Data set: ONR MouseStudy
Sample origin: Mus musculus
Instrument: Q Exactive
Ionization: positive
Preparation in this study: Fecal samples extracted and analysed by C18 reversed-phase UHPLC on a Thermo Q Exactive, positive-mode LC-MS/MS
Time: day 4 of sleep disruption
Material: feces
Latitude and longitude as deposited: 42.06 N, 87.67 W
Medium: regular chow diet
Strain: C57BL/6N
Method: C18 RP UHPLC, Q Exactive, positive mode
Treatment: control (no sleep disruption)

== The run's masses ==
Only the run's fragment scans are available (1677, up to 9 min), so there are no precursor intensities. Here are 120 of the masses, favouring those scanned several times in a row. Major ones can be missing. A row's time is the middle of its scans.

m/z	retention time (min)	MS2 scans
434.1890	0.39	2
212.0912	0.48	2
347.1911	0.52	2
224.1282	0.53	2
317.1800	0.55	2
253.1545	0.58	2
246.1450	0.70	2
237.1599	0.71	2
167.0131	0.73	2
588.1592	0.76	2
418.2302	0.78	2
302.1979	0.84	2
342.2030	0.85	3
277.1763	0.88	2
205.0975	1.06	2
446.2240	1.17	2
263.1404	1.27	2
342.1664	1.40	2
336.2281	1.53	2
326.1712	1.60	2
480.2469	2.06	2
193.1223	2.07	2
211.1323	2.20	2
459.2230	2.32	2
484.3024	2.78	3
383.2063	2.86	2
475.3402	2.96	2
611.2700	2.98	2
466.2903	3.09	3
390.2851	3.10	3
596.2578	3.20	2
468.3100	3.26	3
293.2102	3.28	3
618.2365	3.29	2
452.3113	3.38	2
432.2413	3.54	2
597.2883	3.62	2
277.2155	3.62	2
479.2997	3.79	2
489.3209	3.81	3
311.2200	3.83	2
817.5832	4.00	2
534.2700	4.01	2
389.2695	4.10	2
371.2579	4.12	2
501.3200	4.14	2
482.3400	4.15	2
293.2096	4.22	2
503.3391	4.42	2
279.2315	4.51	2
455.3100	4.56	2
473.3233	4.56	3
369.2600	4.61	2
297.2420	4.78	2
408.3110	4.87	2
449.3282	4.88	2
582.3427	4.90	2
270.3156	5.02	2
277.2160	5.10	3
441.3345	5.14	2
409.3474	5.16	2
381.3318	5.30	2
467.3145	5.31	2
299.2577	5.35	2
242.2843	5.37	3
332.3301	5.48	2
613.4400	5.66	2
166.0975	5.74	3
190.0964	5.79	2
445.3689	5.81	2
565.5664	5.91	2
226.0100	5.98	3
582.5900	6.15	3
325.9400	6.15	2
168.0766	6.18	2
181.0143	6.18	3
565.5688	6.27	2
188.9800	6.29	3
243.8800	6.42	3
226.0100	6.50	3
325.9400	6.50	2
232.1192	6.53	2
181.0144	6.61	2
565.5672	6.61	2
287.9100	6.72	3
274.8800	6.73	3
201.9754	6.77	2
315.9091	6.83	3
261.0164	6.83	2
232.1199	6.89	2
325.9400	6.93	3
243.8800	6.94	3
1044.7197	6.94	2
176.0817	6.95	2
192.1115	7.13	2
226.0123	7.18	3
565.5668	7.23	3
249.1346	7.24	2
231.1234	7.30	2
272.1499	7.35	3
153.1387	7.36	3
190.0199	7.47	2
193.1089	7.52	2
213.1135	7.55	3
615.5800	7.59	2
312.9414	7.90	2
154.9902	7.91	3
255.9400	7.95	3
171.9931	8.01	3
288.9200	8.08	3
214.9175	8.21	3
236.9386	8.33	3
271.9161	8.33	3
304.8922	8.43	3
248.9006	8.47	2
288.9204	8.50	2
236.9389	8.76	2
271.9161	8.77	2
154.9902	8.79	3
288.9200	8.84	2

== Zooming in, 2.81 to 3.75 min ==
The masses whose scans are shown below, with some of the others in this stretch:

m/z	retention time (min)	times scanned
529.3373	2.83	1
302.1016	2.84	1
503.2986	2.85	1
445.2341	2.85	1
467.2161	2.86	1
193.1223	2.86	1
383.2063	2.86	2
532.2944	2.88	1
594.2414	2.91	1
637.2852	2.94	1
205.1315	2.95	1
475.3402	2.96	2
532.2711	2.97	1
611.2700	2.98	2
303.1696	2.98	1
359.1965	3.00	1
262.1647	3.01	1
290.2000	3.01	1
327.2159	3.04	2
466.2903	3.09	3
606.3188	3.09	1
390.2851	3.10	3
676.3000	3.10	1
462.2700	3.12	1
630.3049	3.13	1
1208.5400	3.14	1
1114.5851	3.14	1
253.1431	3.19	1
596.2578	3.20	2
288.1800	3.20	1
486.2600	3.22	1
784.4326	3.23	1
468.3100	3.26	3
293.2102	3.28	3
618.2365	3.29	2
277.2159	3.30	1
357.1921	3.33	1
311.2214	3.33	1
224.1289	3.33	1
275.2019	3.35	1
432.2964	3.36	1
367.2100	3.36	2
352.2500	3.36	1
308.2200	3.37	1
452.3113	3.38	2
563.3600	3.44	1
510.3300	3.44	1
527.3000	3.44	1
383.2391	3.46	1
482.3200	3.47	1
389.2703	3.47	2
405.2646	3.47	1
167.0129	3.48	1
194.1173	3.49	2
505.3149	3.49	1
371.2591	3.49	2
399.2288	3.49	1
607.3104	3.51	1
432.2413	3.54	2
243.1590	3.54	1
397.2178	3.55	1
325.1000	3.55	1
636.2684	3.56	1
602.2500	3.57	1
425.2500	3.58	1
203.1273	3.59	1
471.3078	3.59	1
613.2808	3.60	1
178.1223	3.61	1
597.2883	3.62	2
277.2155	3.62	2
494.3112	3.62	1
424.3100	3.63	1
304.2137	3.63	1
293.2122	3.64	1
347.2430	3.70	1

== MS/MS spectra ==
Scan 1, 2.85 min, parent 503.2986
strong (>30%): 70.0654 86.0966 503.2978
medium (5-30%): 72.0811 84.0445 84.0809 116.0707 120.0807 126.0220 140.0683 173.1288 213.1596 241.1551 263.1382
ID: Fragments with one fitting formula: 120.0807 C8H10N+, 116.0707 C5H10NO2+, 86.0966 C5H12N+, 84.0809 C5H10N+, 84.0445 C4H6NO+, 72.0811 C4H10N+, 70.0654 C4H8N+. Possible markers: 120.0807 (phenylalanine immonium), 86.0966 (leucine or isoleucine immonium), 84.0809 (lysine or pipecolate immonium). No formula scored well. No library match.

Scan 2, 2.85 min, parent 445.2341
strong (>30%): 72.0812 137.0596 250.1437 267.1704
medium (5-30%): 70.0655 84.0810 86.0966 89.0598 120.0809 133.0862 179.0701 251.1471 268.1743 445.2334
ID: Tentatively JBIR-94, COc1cc(CCC(=O)NCCCCNC(=O)CCc2ccc(O)c(OC)c2)ccc1O (C24H32N2O6, [M+H]+). Class: Phenols.
Peak assignments: 445.2334 = precursor; 267.1704 = C14H23N2O3+ loss of C10H10O3; 250.1437 = C14H20NO3+ loss of C10H13NO3; 179.0701 = C10H11O3+; 137.0596 = C8H9O2+; 120.0809 = C8H10N+; 86.0966 = C5H12N+; 84.0810 = C5H10N+; 72.0812 = C4H10N+; 70.0655 = C4H8N+
Chance of each structure for C24H32N2O6 [M+H]+: JBIR-94, COc1cc(CCC(=O)NCCCCNC(=O)CCc2ccc(O)c(OC)c2)ccc1O, p=60%; COc1ccc(CCC(=O)NCCCCNC(=O)CCc2ccc(OC)c(O)c2)cc1O (in silico), p=3%; not listed, p=37%

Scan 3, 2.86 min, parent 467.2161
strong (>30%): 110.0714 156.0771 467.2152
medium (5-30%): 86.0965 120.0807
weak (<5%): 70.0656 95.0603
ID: Appears at about the same time as scan 2, and the two masses fit one molecule, C24H32N2O6, as [M+H]+ there and [M+Na]+ here. Tentatively JBIR-94, COc1cc(CCC(=O)NCCCCNC(=O)CCc2ccc(O)c(OC)c2)ccc1O (C24H32N2O6, [M+Na]+). Class: Phenols. This ion alone may not settle the call.
Peak assignments: 467.2152 = precursor; 120.0807 = C8H10N+; 95.0603 = C5H7N2+; 86.0965 = C5H12N+; 70.0656 = C4H8N+

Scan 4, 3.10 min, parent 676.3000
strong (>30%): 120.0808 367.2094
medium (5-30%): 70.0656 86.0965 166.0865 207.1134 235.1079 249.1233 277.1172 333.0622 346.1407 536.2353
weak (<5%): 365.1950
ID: Best ion formula, uncertain: C35H42N5O9+.
Peak assignments: 536.2353 = C24H34N5O9+ loss of C11H8; 346.1407 = C17H20N3O5+; 249.1233 = C13H17N2O3+; 235.1079 = C12H15N2O3+; 207.1134 = C11H15N2O2+; 166.0865 = C9H12NO2+; 120.0808 = C8H10N+; 86.0965 = C5H12N+; 70.0656 = C4H8N+
Chance of each structure for C35H41N5O9 [M+H]+: NC(Cc1ccccc1)C(=O)NC(CCC(=O)O)C(=O)NC(CO)C(=O)NC(Cc1ccccc1)C(=O)NC(Cc1ccccc1)C(=O)O (in silico), p=10%; not listed, p=90%

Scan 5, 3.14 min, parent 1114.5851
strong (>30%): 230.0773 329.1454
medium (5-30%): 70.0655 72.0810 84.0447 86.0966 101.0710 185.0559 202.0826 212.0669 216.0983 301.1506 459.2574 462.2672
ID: Fragments with one fitting formula: 101.0710 C4H9N2O+, 86.0966 C5H12N+, 84.0447 C4H6NO+, 72.0810 C4H10N+, 70.0655 C4H8N+. Possible markers: 86.0966 (leucine or isoleucine immonium), 70.0655 (proline immonium). No formula scored well. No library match.

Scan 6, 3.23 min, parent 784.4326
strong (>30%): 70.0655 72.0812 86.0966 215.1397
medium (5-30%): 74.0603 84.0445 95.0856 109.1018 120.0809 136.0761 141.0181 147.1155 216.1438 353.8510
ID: Fragments with one fitting formula: 120.0809 C8H10N+, 109.1018 C8H13+, 95.0856 C7H11+, 86.0966 C5H12N+, 84.0445 C4H6NO+, 74.0603 C3H8NO+, 72.0812 C4H10N+, 70.0655 C4H8N+. Possible markers: 120.0809 (phenylalanine immonium), 86.0966 (leucine or isoleucine immonium), 70.0655 (proline immonium). No formula scored well. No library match.

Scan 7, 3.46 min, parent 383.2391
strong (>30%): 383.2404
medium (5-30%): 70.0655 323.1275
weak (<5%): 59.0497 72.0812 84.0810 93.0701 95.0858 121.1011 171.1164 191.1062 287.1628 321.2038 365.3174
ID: Fragments with one fitting formula: 121.1011 C9H13+, 95.0858 C7H11+, 93.0701 C7H9+, 84.0810 C5H10N+, 72.0812 C4H10N+, 70.0655 C4H8N+, 59.0497 C3H7O+. Possible markers: 84.0810 (lysine or pipecolate immonium), 70.0655 (proline immonium). No formula scored well. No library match.

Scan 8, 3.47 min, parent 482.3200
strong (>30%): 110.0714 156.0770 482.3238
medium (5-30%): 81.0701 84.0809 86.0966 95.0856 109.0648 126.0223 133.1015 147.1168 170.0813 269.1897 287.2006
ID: Fragments with one fitting formula: 147.1168 C11H15+, 133.1015 C10H13+, 95.0856 C7H11+, 86.0966 C5H12N+, 84.0809 C5H10N+, 81.0701 C6H9+. Tentative formulas, best first: C25H44N3O6+, score 0.21. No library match.

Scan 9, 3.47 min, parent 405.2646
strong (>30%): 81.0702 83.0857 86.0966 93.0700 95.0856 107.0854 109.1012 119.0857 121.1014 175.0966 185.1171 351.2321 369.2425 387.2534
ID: Mass differences fit H2O to 387.2534, 2 H2O to 369.2425, 3 H2O to 351.2321. Fragments with one fitting formula: 121.1014 C9H13+, 119.0857 C9H11+, 109.1012 C8H13+, 107.0854 C8H11+, 95.0856 C7H11+, 93.0700 C7H9+, 86.0966 C5H12N+, 83.0857 C6H11+, 81.0702 C6H9+. Possible markers: 86.0966 (leucine or isoleucine immonium). No formula scored well. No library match.

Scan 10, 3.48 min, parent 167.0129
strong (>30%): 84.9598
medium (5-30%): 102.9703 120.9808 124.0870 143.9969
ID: Reads as inorganic or metal-containing ion.

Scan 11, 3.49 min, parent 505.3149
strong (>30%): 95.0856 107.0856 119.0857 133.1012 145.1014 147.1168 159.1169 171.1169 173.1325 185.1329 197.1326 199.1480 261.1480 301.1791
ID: C29H45O7+; most likely C29H44O7 as [M+H]+. No structure assigned.
Peak assignments: 301.1791 = C19H25O3+; 261.1480 = C16H21O3+; 199.1480 = C15H19+; 197.1326 = C15H17+; 185.1329 = C14H17+; 173.1325 = C13H17+; 171.1169 = C13H15+; 159.1169 = C12H15+; 147.1168 = C11H15+; 145.1014 = C11H13+; 133.1012 = C10H13+; 119.0857 = C9H11+; 107.0856 = C8H11+; 95.0856 = C7H11+
Chance of each structure for C29H44O7 [M+H]+: COC(=O)CCC(C)C1CCC2C3C(OC(C)=O)CC4CC(OC(C)=O)CCC4(C)C3CC(=O)C12C, p=5%; COC(=O)CCC(C)C1CCC2C3C(OC(C)=O)CC4C(OC(C)=O)C(=O)CCC4(C)C3CCC12C, p=4%; COC(=O)CCC(C)C1CCC2C3CCC4CC(OC(C)=O)CCC4(C)C3C(=O)C(OC(C)=O)C12C, p=4%; not listed, p=87%

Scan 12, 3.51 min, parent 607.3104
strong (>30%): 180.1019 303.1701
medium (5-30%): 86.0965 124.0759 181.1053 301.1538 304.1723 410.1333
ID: C33H43N4O7+; most likely C33H42N4O7 as [M+H]+. No structure assigned. Class: Tetrapyrroles and derivatives.
Peak assignments: 410.1333 = C21H20N3O6+ loss of C12H23NO; 303.1701 = C17H23N2O3+; 301.1538 = C17H21N2O3+; 180.1019 = C10H14NO2+; 124.0759 = C7H10NO+; 86.0965 = C5H12N+

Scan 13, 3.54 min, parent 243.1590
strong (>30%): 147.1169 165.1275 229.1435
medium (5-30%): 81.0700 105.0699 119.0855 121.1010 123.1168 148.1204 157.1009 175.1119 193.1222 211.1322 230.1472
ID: A weak lead: FA 12:2;O2 methyl ester, C13H22O4, [M+H]+.
Peak assignments: 229.1435 = C12H21O4+ loss of CH2; 211.1322 = C12H19O3+ loss of CH4O; 193.1222 = C12H17O2+; 175.1119 = C12H15O+; 165.1275 = C11H17O+ loss of C2H6O3; 157.1009 = C12H13+; 147.1169 = C11H15+; 123.1168 = C9H15+ loss of C4H8O4; 121.1010 = C9H13+ loss of C4H10O4; 119.0855 = C9H11+; 105.0699 = C8H9+; 81.0700 = C6H9+ loss of C7H14O4

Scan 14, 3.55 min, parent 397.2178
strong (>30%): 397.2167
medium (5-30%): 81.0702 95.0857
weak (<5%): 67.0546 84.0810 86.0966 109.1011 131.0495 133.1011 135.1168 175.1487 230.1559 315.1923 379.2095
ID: Mass differences fit H2O to 379.2095. Tentative formulas, best first: C16H33N2O9+, score 0.61. The first would be C16H32N2O9 as [M+H]+. If C16H33N2O9+: fragments: 379.2095 C16H31N2O8+, 315.1923 C15H27N2O5+, 230.1559 C15H20NO+, 175.1487 C13H19+, 135.1168 C10H15+, 133.1011 C10H13+, 131.0495 C9H7O+, 109.1011 C8H13+, 95.0857 C7H11+, 86.0966 C5H12N+, 84.0810 C5H10N+, 81.0702 C6H9+, 67.0546 C5H7+. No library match.

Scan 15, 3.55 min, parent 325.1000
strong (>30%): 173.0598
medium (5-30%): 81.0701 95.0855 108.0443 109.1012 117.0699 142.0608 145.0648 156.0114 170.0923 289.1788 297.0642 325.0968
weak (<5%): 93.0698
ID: Fragments with one fitting formula: 117.0699 C9H9+, 109.1012 C8H13+, 95.0855 C7H11+, 81.0701 C6H9+. No formula scored well. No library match.

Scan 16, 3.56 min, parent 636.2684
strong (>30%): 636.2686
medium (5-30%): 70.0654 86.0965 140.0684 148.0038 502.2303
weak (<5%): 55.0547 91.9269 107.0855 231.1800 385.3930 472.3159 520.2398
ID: Fragments with one fitting formula: 107.0855 C8H11+, 86.0965 C5H12N+, 70.0654 C4H8N+, 55.0547 C4H7+. Possible markers: 86.0965 (leucine or isoleucine immonium), 70.0654 (proline immonium). No formula scored well. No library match.

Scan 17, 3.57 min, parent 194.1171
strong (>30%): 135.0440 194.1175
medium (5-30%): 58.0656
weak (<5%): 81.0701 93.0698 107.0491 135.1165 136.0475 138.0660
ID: Ion formula C11H16NO2+; adduct and structure open.
Peak assignments: 194.1175 = precursor; 135.1165 = C10H15+ loss of CHNO2; 135.0440 = C8H7O2+ loss of C3H9N; 107.0491 = C7H7O+ loss of C4H9NO; 93.0698 = C7H9+ loss of C4H7NO2; 81.0701 = C6H9+ loss of C5H7NO2; 58.0656 = C3H8N+ loss of C8H8O2

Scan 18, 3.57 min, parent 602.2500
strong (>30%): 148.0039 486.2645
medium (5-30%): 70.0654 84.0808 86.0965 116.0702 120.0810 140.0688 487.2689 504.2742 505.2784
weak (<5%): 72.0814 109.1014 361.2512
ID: Mass differences fit H3PO4 to 504.2742. Fragments with one fitting formula: 120.0810 C8H10N+, 116.0702 C5H10NO2+, 86.0965 C5H12N+, 84.0808 C5H10N+, 70.0654 C4H8N+. Possible markers: 86.0965 (leucine or isoleucine immonium), 70.0654 (proline immonium). No formula scored well. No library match.

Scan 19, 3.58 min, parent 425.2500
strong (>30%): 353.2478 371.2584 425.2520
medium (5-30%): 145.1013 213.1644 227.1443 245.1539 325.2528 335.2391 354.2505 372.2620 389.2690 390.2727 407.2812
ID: Best ion formula, uncertain: C23H37O7+. A better scan would help confirm this. Some main peaks are unassigned, so the spectrum may be mixed.

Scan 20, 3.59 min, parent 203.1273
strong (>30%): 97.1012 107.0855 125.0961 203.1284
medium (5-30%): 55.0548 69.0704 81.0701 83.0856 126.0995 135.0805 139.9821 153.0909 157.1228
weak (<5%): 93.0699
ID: Tentatively COC(=O)CCCCCCCC(=O)O (C10H18O4, [M+H]+).
Peak assignments: 203.1284 = precursor; 157.1228 = C9H17O2+ loss of CH2O2; 153.0909 = C9H13O2+; 135.0805 = C9H11O+; 125.0961 = C8H13O+ loss of C2H6O3; 107.0855 = C8H11+; 97.1012 = C7H13+ loss of C3H6O4; 93.0699 = C7H9+; 83.0856 = C6H11+ loss of C4H8O4; 81.0701 = C6H9+ loss of C4H10O4; 69.0704 = C5H9+ loss of C5H10O4; 55.0548 = C4H7+ loss of C6H12O4
Chance of each structure for C10H18O4 [M+H]+: COC(=O)CCCCCCCC(=O)O, p=66%; Sebacic acid, O=C(O)CCCCCCCCC(=O)O, p=9%; not listed, p=25%

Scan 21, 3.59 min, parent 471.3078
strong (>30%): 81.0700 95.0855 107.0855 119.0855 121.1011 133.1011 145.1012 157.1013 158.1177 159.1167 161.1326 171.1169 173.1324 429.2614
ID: Best ion formula, uncertain: C29H43O5+.
Peak assignments: 429.2614 = C26H37O5+ loss of C3H6; 173.1324 = C13H17+; 171.1169 = C13H15+; 161.1326 = C12H17+; 159.1167 = C12H15+; 157.1013 = C12H13+; 145.1012 = C11H13+; 133.1011 = C10H13+; 121.1011 = C9H13+; 119.0855 = C9H11+; 107.0855 = C8H11+; 95.0855 = C7H11+; 81.0700 = C6H9+

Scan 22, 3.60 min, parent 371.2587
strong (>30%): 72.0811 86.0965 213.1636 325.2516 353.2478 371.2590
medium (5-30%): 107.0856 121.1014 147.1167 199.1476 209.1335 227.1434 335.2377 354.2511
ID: Mass differences fit H2O to 353.2478, 2 H2O to 335.2377, CH2O2 to 325.2516. Fragments with one fitting formula: 147.1167 C11H15+, 121.1014 C9H13+, 107.0856 C8H11+, 86.0965 C5H12N+, 72.0811 C4H10N+. Possible markers: 86.0965 (leucine or isoleucine immonium). No formula scored well. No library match.

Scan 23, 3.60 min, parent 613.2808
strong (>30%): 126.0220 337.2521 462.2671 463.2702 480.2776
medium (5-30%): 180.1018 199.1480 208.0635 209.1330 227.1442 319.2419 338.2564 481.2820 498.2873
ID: Tentatively 3-Sulfocholyltaurine, CC(CCC(=O)NCCS(=O)(=O)O)C1CCC2C3C(O)CC4CC(OS(=O)(=O)O)CCC4(C)C3CC(O)C12C or a related isomer (C26H45NO10S2, [M+NH4]+). Class: Steroids and steroid derivatives.
Peak assignments: 480.2776 = C22H42NO10+ loss of C4H7NS2; 462.2671 = C22H40NO9+ loss of C4H9NOS2; 227.1442 = C16H19O+; 208.0635 = C7H14NO4S+; 199.1480 = C15H19+; 180.1018 = C10H14NO2+; 126.0220 = C2H8NO3S+
Chance of each structure for C26H45NO10S2 [M+NH4]+: 3-Sulfocholyltaurine, CC(CCC(=O)NCCS(=O)(=O)O)C1CCC2C3C(O)CC4CC(OS(=O)(=O)O)CCC4(C)C3CC(O)C12C, p=28%; CC(CCC(=O)NCCS(=O)(=O)O)C1CCC2C3C(OS(=O)(=O)O)CC4CC(O)CCC4(C)C3CC(O)C12C, p=14%; CC(CCC(=O)NCCS(=O)(=O)O)C1CCC2C3C(O)CC4CC(O)CCC4(C)C3CC(OS(=O)(=O)O)C12C (in silico), p=3%; not listed, p=55%

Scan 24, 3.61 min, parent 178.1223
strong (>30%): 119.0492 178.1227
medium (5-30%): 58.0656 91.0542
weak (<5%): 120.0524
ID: Ion formula C11H16NO+; adduct and structure open.
Peak assignments: 178.1227 = precursor; 119.0492 = C8H7O+ loss of C3H9N; 91.0542 = C7H7+ loss of C4H9NO; 58.0656 = C3H8N+ loss of C8H8O
Chance of each structure for C11H16NO [M]+: (3-formylphenyl)methyl-trimethylazanium, C[N+](C)(C)Cc1cccc(C=O)c1, p=34%; (2-formylphenyl)methyl-trimethylazanium, C[N+](C)(C)Cc1ccccc1C=O, p=27%; trimethyl(phenacyl)azanium, C[N+](C)(C)CC(=O)c1ccccc1, p=16%; (4-formylphenyl)methyl-trimethylazanium, C[N+](C)(C)Cc1ccc(C=O)cc1, p=4%; not listed, p=19%

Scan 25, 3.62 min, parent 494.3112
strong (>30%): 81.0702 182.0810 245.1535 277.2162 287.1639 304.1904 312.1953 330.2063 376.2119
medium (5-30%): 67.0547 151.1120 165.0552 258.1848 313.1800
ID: C27H44NO7+; most likely C27H43NO7 as [M+H]+. No structure assigned. A better scan would help confirm this.
Peak assignments: 376.2119 = C21H30NO5+ loss of C6H14O2; 330.2063 = C20H28NO3+ loss of C7H16O4; 312.1953 = C17H28O5+•; 304.1904 = C18H26NO3+ loss of C9H18O4; 287.1639 = C18H23O3+; 277.2162 = C18H29O2+; 258.1848 = C17H24NO+; 245.1535 = C16H21O2+; 182.0810 = C9H12NO3+; 165.0552 = C9H9O3+; 151.1120 = C10H15O+; 81.0702 = C6H9+; 67.0547 = C5H7+

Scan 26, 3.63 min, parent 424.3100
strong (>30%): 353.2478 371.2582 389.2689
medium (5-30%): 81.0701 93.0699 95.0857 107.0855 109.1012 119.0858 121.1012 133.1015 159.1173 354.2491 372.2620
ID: Fragments with one fitting formula: 159.1173 C12H15+, 133.1015 C10H13+, 121.1012 C9H13+, 119.0858 C9H11+, 109.1012 C8H13+, 107.0855 C8H11+, 95.0857 C7H11+, 93.0699 C7H9+, 81.0701 C6H9+. No formula scored well. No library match.

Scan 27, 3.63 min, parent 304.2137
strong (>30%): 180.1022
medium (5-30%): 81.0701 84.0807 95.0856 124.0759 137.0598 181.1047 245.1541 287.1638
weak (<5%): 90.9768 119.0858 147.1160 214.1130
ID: Fragments with one fitting formula: 95.0856 C7H11+, 84.0807 C5H10N+, 81.0701 C6H9+. No formula scored well. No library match.

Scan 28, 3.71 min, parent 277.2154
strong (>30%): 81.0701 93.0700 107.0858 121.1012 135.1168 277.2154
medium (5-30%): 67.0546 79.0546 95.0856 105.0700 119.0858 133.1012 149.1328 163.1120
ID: The ion is best explained as C18H29O2+.
Peak assignments: 277.2154 = precursor; 163.1120 = C11H15O+ loss of C7H14O; 149.1328 = C11H17+ loss of C7H12O2; 135.1168 = C10H15+ loss of C8H14O2; 133.1012 = C10H13+ loss of C8H16O2; 121.1012 = C9H13+ loss of C9H16O2; 119.0858 = C9H11+ loss of C9H18O2; 107.0858 = C8H11+ loss of C10H18O2; 105.0700 = C8H9+ loss of C10H20O2; 95.0856 = C7H11+ loss of C11H18O2; 93.0700 = C7H9+ loss of C11H20O2; 81.0701 = C6H9+ loss of C12H20O2; 79.0546 = C6H7+ loss of C12H22O2; 67.0546 = C5H7+

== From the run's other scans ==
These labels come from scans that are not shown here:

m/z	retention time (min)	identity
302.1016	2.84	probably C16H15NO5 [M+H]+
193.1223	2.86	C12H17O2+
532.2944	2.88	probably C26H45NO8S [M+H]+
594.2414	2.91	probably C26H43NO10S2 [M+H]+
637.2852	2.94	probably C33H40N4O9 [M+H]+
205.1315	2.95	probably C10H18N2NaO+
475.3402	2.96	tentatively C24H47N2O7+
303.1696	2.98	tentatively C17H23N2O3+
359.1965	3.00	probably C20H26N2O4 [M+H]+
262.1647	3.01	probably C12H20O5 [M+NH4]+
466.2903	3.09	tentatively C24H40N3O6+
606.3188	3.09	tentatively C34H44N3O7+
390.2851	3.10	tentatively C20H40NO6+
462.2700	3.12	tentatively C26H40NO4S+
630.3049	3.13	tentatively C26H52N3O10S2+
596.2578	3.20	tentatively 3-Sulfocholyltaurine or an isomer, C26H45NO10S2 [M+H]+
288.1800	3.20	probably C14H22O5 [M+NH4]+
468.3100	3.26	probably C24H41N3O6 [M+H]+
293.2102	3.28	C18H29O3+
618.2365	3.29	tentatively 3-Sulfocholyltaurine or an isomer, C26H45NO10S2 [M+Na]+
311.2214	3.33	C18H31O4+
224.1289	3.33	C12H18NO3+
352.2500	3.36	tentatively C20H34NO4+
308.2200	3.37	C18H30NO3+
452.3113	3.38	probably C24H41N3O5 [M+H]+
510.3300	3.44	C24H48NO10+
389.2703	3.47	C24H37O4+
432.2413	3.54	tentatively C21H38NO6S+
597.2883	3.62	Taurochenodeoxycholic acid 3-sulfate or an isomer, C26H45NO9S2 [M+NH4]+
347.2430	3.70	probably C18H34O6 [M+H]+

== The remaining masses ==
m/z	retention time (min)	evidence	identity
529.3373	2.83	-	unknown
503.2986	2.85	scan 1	unknown
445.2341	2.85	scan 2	tentatively JBIR-94, C24H32N2O6 [M+H]+
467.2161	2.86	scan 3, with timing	probably [M+Na]+ of the molecule that gives 445.2341 (tentatively JBIR-94)
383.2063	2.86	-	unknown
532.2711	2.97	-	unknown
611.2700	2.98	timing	probably [M+NH4]+ of the molecule that gives 594.2414 (C26H43NO10S2)
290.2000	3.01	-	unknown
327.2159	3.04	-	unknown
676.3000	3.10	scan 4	tentatively C35H42N5O9+
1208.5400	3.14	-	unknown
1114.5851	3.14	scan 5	unknown
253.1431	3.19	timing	probably [M+H-H2O]+ of the molecule that gives 288.1800 (C14H22O5)
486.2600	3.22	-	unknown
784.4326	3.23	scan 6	unknown
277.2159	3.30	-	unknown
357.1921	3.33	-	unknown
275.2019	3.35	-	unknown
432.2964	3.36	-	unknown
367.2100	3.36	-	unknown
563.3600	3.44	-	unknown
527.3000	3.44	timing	probably [M+Na]+ of the molecule that gives 505.3149 (C29H44O7)
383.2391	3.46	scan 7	unknown
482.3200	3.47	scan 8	unknown
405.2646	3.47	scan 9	unknown
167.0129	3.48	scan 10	probably an inorganic or metal-containing ion
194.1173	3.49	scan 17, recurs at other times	C11H16NO2+ (perhaps background, or a peak's tail)
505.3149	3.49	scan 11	probably C29H44O7 [M+H]+
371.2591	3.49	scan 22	unknown
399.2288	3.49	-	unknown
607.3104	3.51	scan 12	probably C33H42N4O7 [M+H]+
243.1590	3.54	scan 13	tentatively FA 12:2;O2 methyl ester, C13H22O4 [M+H]+
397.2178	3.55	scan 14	unknown
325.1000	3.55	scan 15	unknown
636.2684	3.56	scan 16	unknown
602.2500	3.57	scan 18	unknown
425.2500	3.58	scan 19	tentatively C23H37O7+ (the spectrum may be mixed)
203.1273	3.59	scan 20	tentatively COC(=O)CCCCCCCC(=O)O, C10H18O4 [M+H]+
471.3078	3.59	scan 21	tentatively C29H43O5+
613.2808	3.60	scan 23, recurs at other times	tentatively 3-Sulfocholyltaurine or an isomer, C26H45NO10S2 [M+NH4]+ (perhaps background, or a peak's tail)
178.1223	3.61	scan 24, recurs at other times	C11H16NO+ (perhaps background, or a peak's tail)
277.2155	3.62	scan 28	C18H29O2+
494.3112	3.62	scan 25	probably C27H43NO7 [M+H]+
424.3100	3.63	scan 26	unknown
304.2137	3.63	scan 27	unknown
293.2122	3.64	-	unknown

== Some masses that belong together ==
- At 2.85 min, 2 masses probably come from one molecule, tentatively JBIR-94 (C24H32N2O6): 445.2341 [M+H]+ and 467.2161 [M+Na]+.
- At 2.91 min, 2 masses probably come from one molecule, C26H43NO10S2: 594.2414 [M+H]+ and 611.2700 [M+NH4]+.
- At 3.20 min, 2 masses probably come from one molecule, C14H22O5: 288.1800 [M+NH4]+ and 253.1431 [M+H-H2O]+.
- At 3.49 min, 2 masses probably come from one molecule, C29H44O7: 505.3149 [M+H]+ and 527.3000 [M+Na]+.